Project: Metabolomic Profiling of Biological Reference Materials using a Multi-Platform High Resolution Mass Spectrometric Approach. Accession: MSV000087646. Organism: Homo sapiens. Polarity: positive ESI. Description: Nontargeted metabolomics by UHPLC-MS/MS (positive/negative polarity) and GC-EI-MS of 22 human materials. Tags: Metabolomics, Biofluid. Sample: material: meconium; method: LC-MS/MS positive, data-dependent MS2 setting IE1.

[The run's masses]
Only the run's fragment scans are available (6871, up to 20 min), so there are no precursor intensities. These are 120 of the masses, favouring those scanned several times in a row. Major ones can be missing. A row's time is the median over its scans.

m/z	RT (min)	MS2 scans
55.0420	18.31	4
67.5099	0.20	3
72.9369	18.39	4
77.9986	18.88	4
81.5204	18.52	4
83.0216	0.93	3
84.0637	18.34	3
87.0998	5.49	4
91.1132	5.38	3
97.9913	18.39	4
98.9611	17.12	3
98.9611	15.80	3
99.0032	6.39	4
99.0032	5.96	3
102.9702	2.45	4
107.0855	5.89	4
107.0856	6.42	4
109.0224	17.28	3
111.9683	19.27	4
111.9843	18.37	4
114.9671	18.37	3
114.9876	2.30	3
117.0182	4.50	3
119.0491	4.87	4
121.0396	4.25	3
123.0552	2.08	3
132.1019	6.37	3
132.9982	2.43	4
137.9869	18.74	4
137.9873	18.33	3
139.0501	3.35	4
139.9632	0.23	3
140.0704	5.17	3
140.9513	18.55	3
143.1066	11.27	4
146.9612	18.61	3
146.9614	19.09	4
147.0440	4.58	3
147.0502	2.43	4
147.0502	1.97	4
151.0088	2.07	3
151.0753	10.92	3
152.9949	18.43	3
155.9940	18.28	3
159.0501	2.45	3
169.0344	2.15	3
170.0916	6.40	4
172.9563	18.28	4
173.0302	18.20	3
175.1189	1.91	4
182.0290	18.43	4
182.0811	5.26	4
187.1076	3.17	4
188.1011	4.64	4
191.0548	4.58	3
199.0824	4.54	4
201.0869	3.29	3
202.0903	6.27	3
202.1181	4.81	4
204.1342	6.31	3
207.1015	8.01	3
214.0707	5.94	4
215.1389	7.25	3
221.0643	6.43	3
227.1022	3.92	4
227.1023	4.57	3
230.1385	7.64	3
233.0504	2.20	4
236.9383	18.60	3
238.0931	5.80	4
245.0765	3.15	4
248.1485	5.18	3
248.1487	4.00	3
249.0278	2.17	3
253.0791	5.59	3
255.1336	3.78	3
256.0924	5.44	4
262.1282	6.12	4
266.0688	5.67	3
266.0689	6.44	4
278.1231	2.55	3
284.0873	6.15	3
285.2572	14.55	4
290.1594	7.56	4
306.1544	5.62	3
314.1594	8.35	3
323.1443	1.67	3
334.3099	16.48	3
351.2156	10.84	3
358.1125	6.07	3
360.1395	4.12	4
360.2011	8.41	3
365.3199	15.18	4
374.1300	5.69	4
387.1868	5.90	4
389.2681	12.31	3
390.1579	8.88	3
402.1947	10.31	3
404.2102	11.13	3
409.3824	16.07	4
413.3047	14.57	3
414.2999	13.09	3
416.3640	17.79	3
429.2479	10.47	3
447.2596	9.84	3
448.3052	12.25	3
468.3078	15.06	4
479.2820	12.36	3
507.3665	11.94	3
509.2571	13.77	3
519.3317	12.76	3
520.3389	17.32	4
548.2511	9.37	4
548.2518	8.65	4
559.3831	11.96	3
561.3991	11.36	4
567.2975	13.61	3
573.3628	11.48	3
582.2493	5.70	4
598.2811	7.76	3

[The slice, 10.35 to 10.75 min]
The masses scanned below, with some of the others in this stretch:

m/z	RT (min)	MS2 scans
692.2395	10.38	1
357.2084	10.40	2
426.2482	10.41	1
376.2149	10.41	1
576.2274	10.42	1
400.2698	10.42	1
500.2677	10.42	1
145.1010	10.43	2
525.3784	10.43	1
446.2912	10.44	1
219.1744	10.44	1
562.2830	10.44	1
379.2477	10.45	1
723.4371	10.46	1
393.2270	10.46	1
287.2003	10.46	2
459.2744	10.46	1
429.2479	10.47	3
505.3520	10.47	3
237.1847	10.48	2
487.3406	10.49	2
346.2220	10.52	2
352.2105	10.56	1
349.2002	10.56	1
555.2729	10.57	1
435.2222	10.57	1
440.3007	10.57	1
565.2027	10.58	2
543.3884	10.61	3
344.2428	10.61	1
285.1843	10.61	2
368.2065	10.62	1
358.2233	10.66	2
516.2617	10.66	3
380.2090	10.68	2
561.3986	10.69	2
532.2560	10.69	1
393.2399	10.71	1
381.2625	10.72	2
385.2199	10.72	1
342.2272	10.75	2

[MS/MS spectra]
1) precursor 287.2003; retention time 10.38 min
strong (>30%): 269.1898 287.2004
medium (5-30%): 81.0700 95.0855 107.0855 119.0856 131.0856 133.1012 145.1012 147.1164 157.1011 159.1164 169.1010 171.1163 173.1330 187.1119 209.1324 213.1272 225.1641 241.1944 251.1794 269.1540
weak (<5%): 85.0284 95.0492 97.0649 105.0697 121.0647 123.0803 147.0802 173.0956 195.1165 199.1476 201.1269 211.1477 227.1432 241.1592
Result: The ion is C19H27O2+.
Fragment ions: 81.0700: C6H9+; 85.0284: C4H5O2+; 95.0492: C6H7O+; 95.0855: C7H11+; 97.0649: C6H9O+; 105.0697: C8H9+; 107.0855: C8H11+; 119.0856: C9H11+; 121.0647: C8H9O+; 123.0803: C8H11O+; 131.0856: C10H11+; 133.1012: C10H13+; 145.1012: C11H13+; 147.0802: C10H11O+; 147.1164: C11H15+; 157.1011: C12H13+; 159.1164: C12H15+; 169.1010: C13H13+; 171.1163: C13H15+; 173.0956: C12H13O+; 173.1330: C13H17+; 187.1119: C13H15O+; 199.1476: C15H19+ (C4H8O2 lost); 201.1269: C14H17O+ (C5H10O lost); 209.1324: C16H17+; 211.1477: C16H19+ (C3H8O2 lost); 213.1272: C15H17O+ (C4H10O lost); 225.1641: C17H21+ (C2H6O2 lost); 227.1432: C16H19O+ (C3H8O lost); 241.1592: C17H21O+ (C2H6O lost); 241.1944: C18H25+ (CH2O2 lost); 251.1794: C19H23+ (2 H2O lost); 269.1898: C19H25O+ (H2O lost); 287.2004: C19H27O2+ (precursor)
Chance of each structure for C19H26O2 [M+H]+: CC12CCC3C(CC=C4CCCCC43C)C1CC(=O)C2=O 0.06; CC12CCC3C(CC=C4CCCC(=O)C43C)C1CCC2=O 0.04; something else 0.90

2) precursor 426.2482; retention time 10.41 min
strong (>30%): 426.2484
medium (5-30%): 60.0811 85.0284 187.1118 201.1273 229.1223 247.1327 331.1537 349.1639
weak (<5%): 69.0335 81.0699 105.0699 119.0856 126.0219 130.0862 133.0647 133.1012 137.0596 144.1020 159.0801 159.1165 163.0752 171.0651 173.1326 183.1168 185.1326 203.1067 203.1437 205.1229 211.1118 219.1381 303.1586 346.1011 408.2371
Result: Ion formula probably C22H36NO7+.
Fragment ions: 60.0811: C3H10N+; 69.0335: C4H5O+; 81.0699: C6H9+; 85.0284: C4H5O2+; 105.0699: C8H9+; 119.0856: C9H11+; 130.0862: C6H12NO2+; 133.0647: C9H9O+; 133.1012: C10H13+; 137.0596: C8H9O2+; 144.1020: C7H14NO2+; 159.0801: C11H11O+; 159.1165: C12H15+; 163.0752: C10H11O2+; 171.0651: C8H11O4+; 173.1326: C13H17+; 183.1168: C14H15+; 185.1326: C14H17+; 187.1118: C13H15O+; 201.1273: C14H17O+; 203.1067: C13H15O2+; 203.1437: C14H19O+; 205.1229: C13H17O2+; 211.1118: C15H15O+; 219.1381: C14H19O2+; 229.1223: C15H17O2+; 247.1327: C15H19O3+; 331.1537: C19H23O5+; 349.1639: C19H25O6+; 408.2371: C22H34NO6+ (H2O lost); 426.2484: C22H36NO7+ (precursor)

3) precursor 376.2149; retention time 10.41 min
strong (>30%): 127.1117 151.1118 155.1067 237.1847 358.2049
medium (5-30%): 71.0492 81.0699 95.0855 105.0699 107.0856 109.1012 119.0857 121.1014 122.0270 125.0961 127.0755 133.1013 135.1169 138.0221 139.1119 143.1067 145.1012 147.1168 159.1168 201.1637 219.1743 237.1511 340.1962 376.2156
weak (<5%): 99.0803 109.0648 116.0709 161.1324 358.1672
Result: Ion formula probably C18H34NO5S+.
Fragment ions: 71.0492: C4H7O+; 81.0699: C6H9+; 95.0855: C7H11+; 99.0803: C6H11O+; 105.0699: C8H9+; 107.0856: C8H11+; 109.0648: C7H9O+; 109.1012: C8H13+; 116.0709: C5H10NO2+; 119.0857: C9H11+; 121.1014: C9H13+; 122.0270: C3H8NO2S+; 125.0961: C8H13O+; 127.0755: C7H11O2+; 127.1117: C8H15O+; 133.1013: C10H13+; 135.1169: C10H15+; 138.0221: C3H8NO3S+; 139.1119: C9H15O+; 143.1067: C8H15O2+; 145.1012: C11H13+; 147.1168: C11H15+; 151.1118: C10H15O+; 155.1067: C9H15O2+; 159.1168: C12H15+; 161.1324: C12H17+; 201.1637: C15H21+; 219.1743: C15H23O+; 237.1511: C11H25O3S+; 237.1847: C15H25O2+; 358.2049: C18H32NO4S+ (H2O lost); 376.2156: C18H34NO5S+ (precursor)

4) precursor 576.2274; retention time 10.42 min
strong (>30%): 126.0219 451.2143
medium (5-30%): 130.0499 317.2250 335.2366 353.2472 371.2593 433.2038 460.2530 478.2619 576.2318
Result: The ion is C26H42NO9S2+. Class: Steroids and steroid derivatives.
Fragment ions: 126.0219: C2H8NO3S+; 130.0499: C5H8NO3+; 335.2366: C24H31O+; 353.2472: C24H33O2+; 371.2593: C24H35O3+; 433.2038: C24H33O5S+; 451.2143: C24H35O6S+; 460.2530: C22H38NO9+; 478.2619: C26H40NO5S+ (H2O4S lost); 576.2318: C26H42NO9S2+ (precursor)

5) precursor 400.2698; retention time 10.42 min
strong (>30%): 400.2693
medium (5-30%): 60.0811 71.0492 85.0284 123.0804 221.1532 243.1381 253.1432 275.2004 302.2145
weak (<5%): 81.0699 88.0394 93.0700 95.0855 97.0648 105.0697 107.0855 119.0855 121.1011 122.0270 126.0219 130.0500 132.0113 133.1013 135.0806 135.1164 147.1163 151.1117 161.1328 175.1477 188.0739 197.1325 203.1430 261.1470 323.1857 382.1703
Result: Level 3: CAR 14:2;O2 | C21H37NO6 | [M+H]+. Only the carbons, unsaturation and extra oxygens of the chain are known.
Fragment ions: 60.0811: C3H10N+; 71.0492: C4H7O+; 81.0699: C6H9+; 85.0284: C4H5O2+; 88.0394: C3H6NO2+; 93.0700: C7H9+; 95.0855: C7H11+; 97.0648: C6H9O+; 105.0697: C8H9+; 107.0855: C8H11+; 119.0855: C9H11+; 121.1011: C9H13+; 123.0804: C8H11O+; 130.0500: C5H8NO3+; 133.1013: C10H13+; 135.0806: C9H11O+; 135.1164: C10H15+; 147.1163: C11H15+; 151.1117: C10H15O+; 161.1328: C12H17+; 175.1477: C13H19+; 197.1325: C15H17+; 203.1430: C14H19O+; 221.1532: C14H21O2+; 253.1432: C14H21O4+; 275.2004: C18H27O2+; 323.1857: C18H27O5+; 400.2693: C21H38NO6+ (precursor)

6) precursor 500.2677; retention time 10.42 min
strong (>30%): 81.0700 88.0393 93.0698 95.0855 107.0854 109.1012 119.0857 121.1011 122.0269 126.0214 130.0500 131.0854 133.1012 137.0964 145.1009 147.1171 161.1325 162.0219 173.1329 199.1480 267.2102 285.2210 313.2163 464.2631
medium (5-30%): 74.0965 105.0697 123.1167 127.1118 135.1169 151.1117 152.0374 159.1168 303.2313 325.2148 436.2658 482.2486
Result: Candidate ion formulas, none certain: C25H42NO7S+ 0.78. Under C25H42NO7S+: assigned product ions: 464.2631 C25H38NO7+, 313.2163 C21H29O2+, 303.2313 C20H31O2+, 285.2210 C20H29O+, 267.2102 C20H27+, 199.1480 C15H19+, 173.1329 C13H17+, 162.0219 C5H8NO3S+, 161.1325 C12H17+, 159.1168 C12H15+, 152.0374 C4H10NO3S+, 151.1117 C10H15O+, 147.1171 C11H15+, 145.1009 C11H13+, 137.0964 C9H13O+, 135.1169 C10H15+, 133.1012 C10H13+, 131.0854 C10H11+, 130.0500 C5H8NO3+, 127.1118 C8H15O+, 126.0214 C2H8NO3S+, 123.1167 C9H15+, 122.0269 C3H8NO2S+, 121.1011 C9H13+, 119.0857 C9H11+, 109.1012 C8H13+, 107.0854 C8H11+, 105.0697 C8H9+, 95.0855 C7H11+, 93.0698 C7H9+, 88.0393 C3H6NO2+, 81.0700 C6H9+, 74.0965 C4H12N+.

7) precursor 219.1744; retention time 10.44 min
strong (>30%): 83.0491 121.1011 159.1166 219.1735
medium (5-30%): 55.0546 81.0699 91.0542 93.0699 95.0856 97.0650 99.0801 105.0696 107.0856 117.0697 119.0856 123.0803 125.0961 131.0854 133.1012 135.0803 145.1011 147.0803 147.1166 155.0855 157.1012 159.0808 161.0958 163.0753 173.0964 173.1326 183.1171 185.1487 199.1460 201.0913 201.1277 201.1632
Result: The ion is C15H23O+.
Fragment ions: 55.0546: C4H7+; 81.0699: C6H9+; 83.0491: C5H7O+; 91.0542: C7H7+; 93.0699: C7H9+; 95.0856: C7H11+; 97.0650: C6H9O+; 99.0801: C6H11O+; 105.0696: C8H9+; 107.0856: C8H11+; 117.0697: C9H9+; 119.0856: C9H11+; 121.1011: C9H13+ (C6H10O lost); 123.0803: C8H11O+ (C7H12 lost); 125.0961: C8H13O+ (C7H10 lost); 131.0854: C10H11+ (C5H12O lost); 133.1012: C10H13+ (C5H10O lost); 135.0803: C9H11O+ (C6H12 lost); 145.1011: C11H13+ (C4H10O lost); 147.0803: C10H11O+ (C5H12 lost); 147.1166: C11H15+ (C4H8O lost); 157.1012: C12H13+; 159.1166: C12H15+ (C3H8O lost); 161.0958: C11H13O+ (C4H10 lost); 173.1326: C13H17+ (C2H6O lost); 201.1632: C15H21+ (H2O lost); 219.1735: C15H23O+ (precursor)

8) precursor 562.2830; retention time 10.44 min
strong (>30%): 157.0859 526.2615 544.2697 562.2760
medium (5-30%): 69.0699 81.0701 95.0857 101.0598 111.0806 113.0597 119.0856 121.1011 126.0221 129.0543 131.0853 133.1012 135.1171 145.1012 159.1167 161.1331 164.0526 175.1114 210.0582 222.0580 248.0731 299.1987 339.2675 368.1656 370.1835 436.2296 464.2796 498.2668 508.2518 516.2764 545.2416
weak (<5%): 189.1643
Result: Mass differences fit 2 H2O to 526.2615, 3 H2O to 508.2518, CH2O2 + H2O to 498.2668. Small ions: 159.1167 C12H15+, 157.0859 C8H13O3+, 145.1012 C11H13+, 135.1171 C10H15+, 133.1012 C10H13+, 131.0853 C10H11+, 129.0543 C6H9O3+, 121.1011 C9H13+, 119.0856 C9H11+, 113.0597 C6H9O2+, 111.0806 C7H11O+, 101.0598 C5H9O2+, 95.0857 C7H11+, 81.0701 C6H9+, 69.0699 C5H9+.

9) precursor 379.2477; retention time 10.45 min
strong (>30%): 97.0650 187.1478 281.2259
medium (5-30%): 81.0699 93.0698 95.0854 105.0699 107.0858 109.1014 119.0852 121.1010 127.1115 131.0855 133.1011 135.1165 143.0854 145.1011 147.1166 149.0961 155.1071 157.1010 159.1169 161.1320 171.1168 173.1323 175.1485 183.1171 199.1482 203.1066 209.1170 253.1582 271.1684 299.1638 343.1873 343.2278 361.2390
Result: Formula only (level 4): ion C22H35O5+; adduct uncertain.
Fragment ions: 81.0699: C6H9+; 93.0698: C7H9+; 95.0854: C7H11+; 97.0650: C6H9O+; 105.0699: C8H9+; 107.0858: C8H11+; 109.1014: C8H13+; 119.0852: C9H11+; 121.1010: C9H13+; 127.1115: C8H15O+; 131.0855: C10H11+; 133.1011: C10H13+; 135.1165: C10H15+; 143.0854: C11H11+; 145.1011: C11H13+; 147.1166: C11H15+; 149.0961: C10H13O+; 155.1071: C9H15O2+; 157.1010: C12H13+; 159.1169: C12H15+; 161.1320: C12H17+; 171.1168: C13H15+; 173.1323: C13H17+; 175.1485: C13H19+; 183.1171: C14H15+; 187.1478: C14H19+; 199.1482: C15H19+; 203.1066: C13H15O2+; 209.1170: C12H17O3+; 281.2259: C21H29+; 299.1638: C19H23O3+; 343.2278: C22H31O3+ (2 H2O lost)

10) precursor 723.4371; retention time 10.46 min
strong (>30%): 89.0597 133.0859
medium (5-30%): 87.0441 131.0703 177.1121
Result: Best structure, with high confidence: HO-PEG16-OH, OCCOCCOCCOCCOCCOCCOCCOCCOCCOCCOCCOCCOCCOCCOCCOCCO (C32H66O17, [M+H]+).
Fragment ions: 87.0441: C4H7O2+; 89.0597: C4H9O2+; 131.0703: C6H11O3+; 133.0859: C6H13O3+; 177.1121: C8H17O4+
Chance of each structure for C32H66O17 [M+H]+: HO-PEG16-OH, OCCOCCOCCOCCOCCOCCOCCOCCOCCOCCOCCOCCOCCOCCOCCOCCO 0.95; something else 0.05

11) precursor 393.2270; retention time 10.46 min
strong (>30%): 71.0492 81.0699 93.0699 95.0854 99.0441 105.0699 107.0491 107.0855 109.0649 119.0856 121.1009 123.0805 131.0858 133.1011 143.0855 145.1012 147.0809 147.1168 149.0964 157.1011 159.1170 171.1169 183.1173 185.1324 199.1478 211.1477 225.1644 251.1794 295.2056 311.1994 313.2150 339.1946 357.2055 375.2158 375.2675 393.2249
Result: The ion is C22H33O6+.
Fragment ions: 71.0492: C4H7O+; 81.0699: C6H9+; 93.0699: C7H9+; 95.0854: C7H11+; 99.0441: C5H7O2+; 105.0699: C8H9+; 107.0491: C7H7O+; 107.0855: C8H11+; 109.0649: C7H9O+; 119.0856: C9H11+; 121.1009: C9H13+; 123.0805: C8H11O+; 131.0858: C10H11+; 133.1011: C10H13+; 143.0855: C11H11+; 145.1012: C11H13+; 147.0809: C10H11O+; 147.1168: C11H15+; 149.0964: C10H13O+; 157.1011: C12H13+; 159.1170: C12H15+; 171.1169: C13H15+; 183.1173: C14H15+; 185.1324: C14H17+; 199.1478: C15H19+; 211.1477: C16H19+; 225.1644: C17H21+; 251.1794: C19H23+; 295.2056: C21H27O+; 311.1994: C21H27O2+; 339.1946: C22H27O3+ (3 H2O lost); 357.2055: C22H29O4+ (2 H2O lost); 375.2158: C22H31O5+ (H2O lost); 393.2249: C22H33O6+ (precursor)

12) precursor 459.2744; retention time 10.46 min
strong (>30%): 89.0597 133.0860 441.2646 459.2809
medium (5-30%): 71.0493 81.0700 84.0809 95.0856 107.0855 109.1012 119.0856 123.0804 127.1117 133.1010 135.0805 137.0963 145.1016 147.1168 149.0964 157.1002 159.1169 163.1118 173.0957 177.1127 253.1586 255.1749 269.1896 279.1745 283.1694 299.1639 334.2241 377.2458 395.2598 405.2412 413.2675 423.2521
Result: The ion is C27H39O6+.
Fragment ions: 71.0493: C4H7O+; 81.0700: C6H9+; 95.0856: C7H11+; 107.0855: C8H11+; 109.1012: C8H13+; 119.0856: C9H11+; 123.0804: C8H11O+; 127.1117: C8H15O+; 133.1010: C10H13+; 135.0805: C9H11O+; 137.0963: C9H13O+; 145.1016: C11H13+; 147.1168: C11H15+; 149.0964: C10H13O+; 157.1002: C12H13+; 159.1169: C12H15+; 163.1118: C11H15O+; 173.0957: C12H13O+; 253.1586: C18H21O+; 255.1749: C18H23O+; 269.1896: C19H25O+; 279.1745: C20H23O+; 283.1694: C19H23O2+; 299.1639: C19H23O3+; 405.2412: C27H33O3+ (3 H2O lost); 413.2675: C26H37O4+ (CH2O2 lost); 423.2521: C27H35O4+ (2 H2O lost); 441.2646: C27H37O5+ (H2O lost)

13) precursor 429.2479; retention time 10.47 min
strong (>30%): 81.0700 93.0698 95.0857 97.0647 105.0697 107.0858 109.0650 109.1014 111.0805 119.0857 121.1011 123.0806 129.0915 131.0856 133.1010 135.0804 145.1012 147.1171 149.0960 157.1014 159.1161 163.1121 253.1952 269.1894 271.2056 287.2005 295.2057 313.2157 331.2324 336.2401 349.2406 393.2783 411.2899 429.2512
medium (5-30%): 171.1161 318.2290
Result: Ion formula probably C22H37O8+.
Fragment ions: 81.0700: C6H9+; 93.0698: C7H9+; 95.0857: C7H11+; 97.0647: C6H9O+; 105.0697: C8H9+; 107.0858: C8H11+; 109.0650: C7H9O+; 109.1014: C8H13+; 111.0805: C7H11O+; 119.0857: C9H11+; 121.1011: C9H13+; 123.0806: C8H11O+; 129.0915: C7H13O2+; 131.0856: C10H11+; 133.1010: C10H13+; 135.0804: C9H11O+; 145.1012: C11H13+; 147.1171: C11H15+; 149.0960: C10H13O+; 157.1014: C12H13+; 159.1161: C12H15+; 163.1121: C11H15O+; 171.1161: C13H15+; 253.1952: C19H25+; 269.1894: C19H25O+; 271.2056: C19H27O+; 287.2005: C19H27O2+; 295.2057: C21H27O+; 313.2157: C21H29O2+; 429.2512: C22H37O8+ (precursor)

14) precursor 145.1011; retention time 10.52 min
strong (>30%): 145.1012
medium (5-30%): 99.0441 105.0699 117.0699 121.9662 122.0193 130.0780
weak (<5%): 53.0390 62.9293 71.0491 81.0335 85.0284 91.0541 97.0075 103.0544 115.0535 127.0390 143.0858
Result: Ion formula probably C11H13+.

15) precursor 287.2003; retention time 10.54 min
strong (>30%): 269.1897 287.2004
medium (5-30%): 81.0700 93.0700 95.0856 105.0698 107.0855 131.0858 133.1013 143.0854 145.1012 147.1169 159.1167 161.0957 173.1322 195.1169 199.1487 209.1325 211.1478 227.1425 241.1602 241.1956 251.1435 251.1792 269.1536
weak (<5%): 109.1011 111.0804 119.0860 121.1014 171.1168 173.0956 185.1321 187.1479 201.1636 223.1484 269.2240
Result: The ion is C19H27O2+.
Fragment ions: 81.0700: C6H9+; 93.0700: C7H9+; 95.0856: C7H11+; 105.0698: C8H9+; 107.0855: C8H11+; 109.1011: C8H13+; 111.0804: C7H11O+; 119.0860: C9H11+; 121.1014: C9H13+; 131.0858: C10H11+; 133.1013: C10H13+; 143.0854: C11H11+; 145.1012: C11H13+; 147.1169: C11H15+; 159.1167: C12H15+; 161.0957: C11H13O+; 171.1168: C13H15+; 173.0956: C12H13O+; 173.1322: C13H17+; 185.1321: C14H17+; 187.1479: C14H19+; 199.1487: C15H19+ (C4H8O2 lost); 201.1636: C15H21+ (C4H6O2 lost); 209.1325: C16H17+; 211.1478: C16H19+ (C3H8O2 lost); 223.1484: C17H19+; 227.1425: C16H19O+ (C3H8O lost); 241.1956: C18H25+ (CH2O2 lost); 251.1792: C19H23+ (2 H2O lost); 269.1897: C19H25O+ (H2O lost); 287.2004: C19H27O2+ (precursor)

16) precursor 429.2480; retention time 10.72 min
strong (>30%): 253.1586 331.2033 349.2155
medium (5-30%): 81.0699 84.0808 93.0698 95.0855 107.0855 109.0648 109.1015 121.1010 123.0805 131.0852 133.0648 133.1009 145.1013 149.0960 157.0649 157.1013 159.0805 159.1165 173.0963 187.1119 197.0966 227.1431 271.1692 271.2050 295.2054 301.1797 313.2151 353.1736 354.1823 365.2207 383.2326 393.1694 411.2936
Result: Small ions: 159.1165 C12H15+, 157.1013 C12H13+, 149.0960 C10H13O+, 145.1013 C11H13+, 133.1009 C10H13+, 131.0852 C10H11+, 123.0805 C8H11O+, 121.1010 C9H13+, 109.1015 C8H13+, 109.0648 C7H9O+, 107.0855 C8H11+, 95.0855 C7H11+, 93.0698 C7H9+, 84.0808 C5H10N+, 81.0699 C6H9+.

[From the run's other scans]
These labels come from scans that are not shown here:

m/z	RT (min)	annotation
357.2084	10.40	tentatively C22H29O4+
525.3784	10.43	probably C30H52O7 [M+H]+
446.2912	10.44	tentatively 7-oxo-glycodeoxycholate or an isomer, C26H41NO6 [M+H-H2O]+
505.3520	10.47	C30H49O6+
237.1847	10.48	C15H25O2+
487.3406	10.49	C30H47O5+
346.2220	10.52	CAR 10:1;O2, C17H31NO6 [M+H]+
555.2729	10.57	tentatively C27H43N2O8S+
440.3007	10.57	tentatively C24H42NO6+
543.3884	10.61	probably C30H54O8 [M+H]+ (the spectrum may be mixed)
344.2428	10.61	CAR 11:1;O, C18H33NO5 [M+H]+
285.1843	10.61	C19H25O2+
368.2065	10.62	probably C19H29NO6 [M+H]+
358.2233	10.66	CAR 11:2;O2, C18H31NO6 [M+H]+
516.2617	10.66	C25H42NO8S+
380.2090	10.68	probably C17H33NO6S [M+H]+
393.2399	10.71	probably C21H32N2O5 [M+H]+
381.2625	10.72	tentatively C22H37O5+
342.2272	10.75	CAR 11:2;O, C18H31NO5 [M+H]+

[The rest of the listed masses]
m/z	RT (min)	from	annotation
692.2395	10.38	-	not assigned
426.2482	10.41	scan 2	tentatively C22H36NO7+
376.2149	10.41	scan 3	tentatively C18H34NO5S+
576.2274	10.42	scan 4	C26H42NO9S2+
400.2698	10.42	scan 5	CAR 14:2;O2, C21H37NO6 [M+H]+
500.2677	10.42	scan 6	not assigned
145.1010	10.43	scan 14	tentatively C11H13+
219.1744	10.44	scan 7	C15H23O+
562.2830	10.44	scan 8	not assigned
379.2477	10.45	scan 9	C22H35O5+
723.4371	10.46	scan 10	HO-PEG16-OH, C32H66O17 [M+H]+, usually a lab contaminant
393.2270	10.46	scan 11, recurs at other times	C22H33O6+ (perhaps background, or a peak's tail)
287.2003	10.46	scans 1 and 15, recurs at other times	C19H27O2+ (perhaps background, or a peak's tail)
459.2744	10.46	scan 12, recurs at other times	C27H39O6+ (perhaps background, or a peak's tail)
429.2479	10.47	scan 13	tentatively C22H37O8+
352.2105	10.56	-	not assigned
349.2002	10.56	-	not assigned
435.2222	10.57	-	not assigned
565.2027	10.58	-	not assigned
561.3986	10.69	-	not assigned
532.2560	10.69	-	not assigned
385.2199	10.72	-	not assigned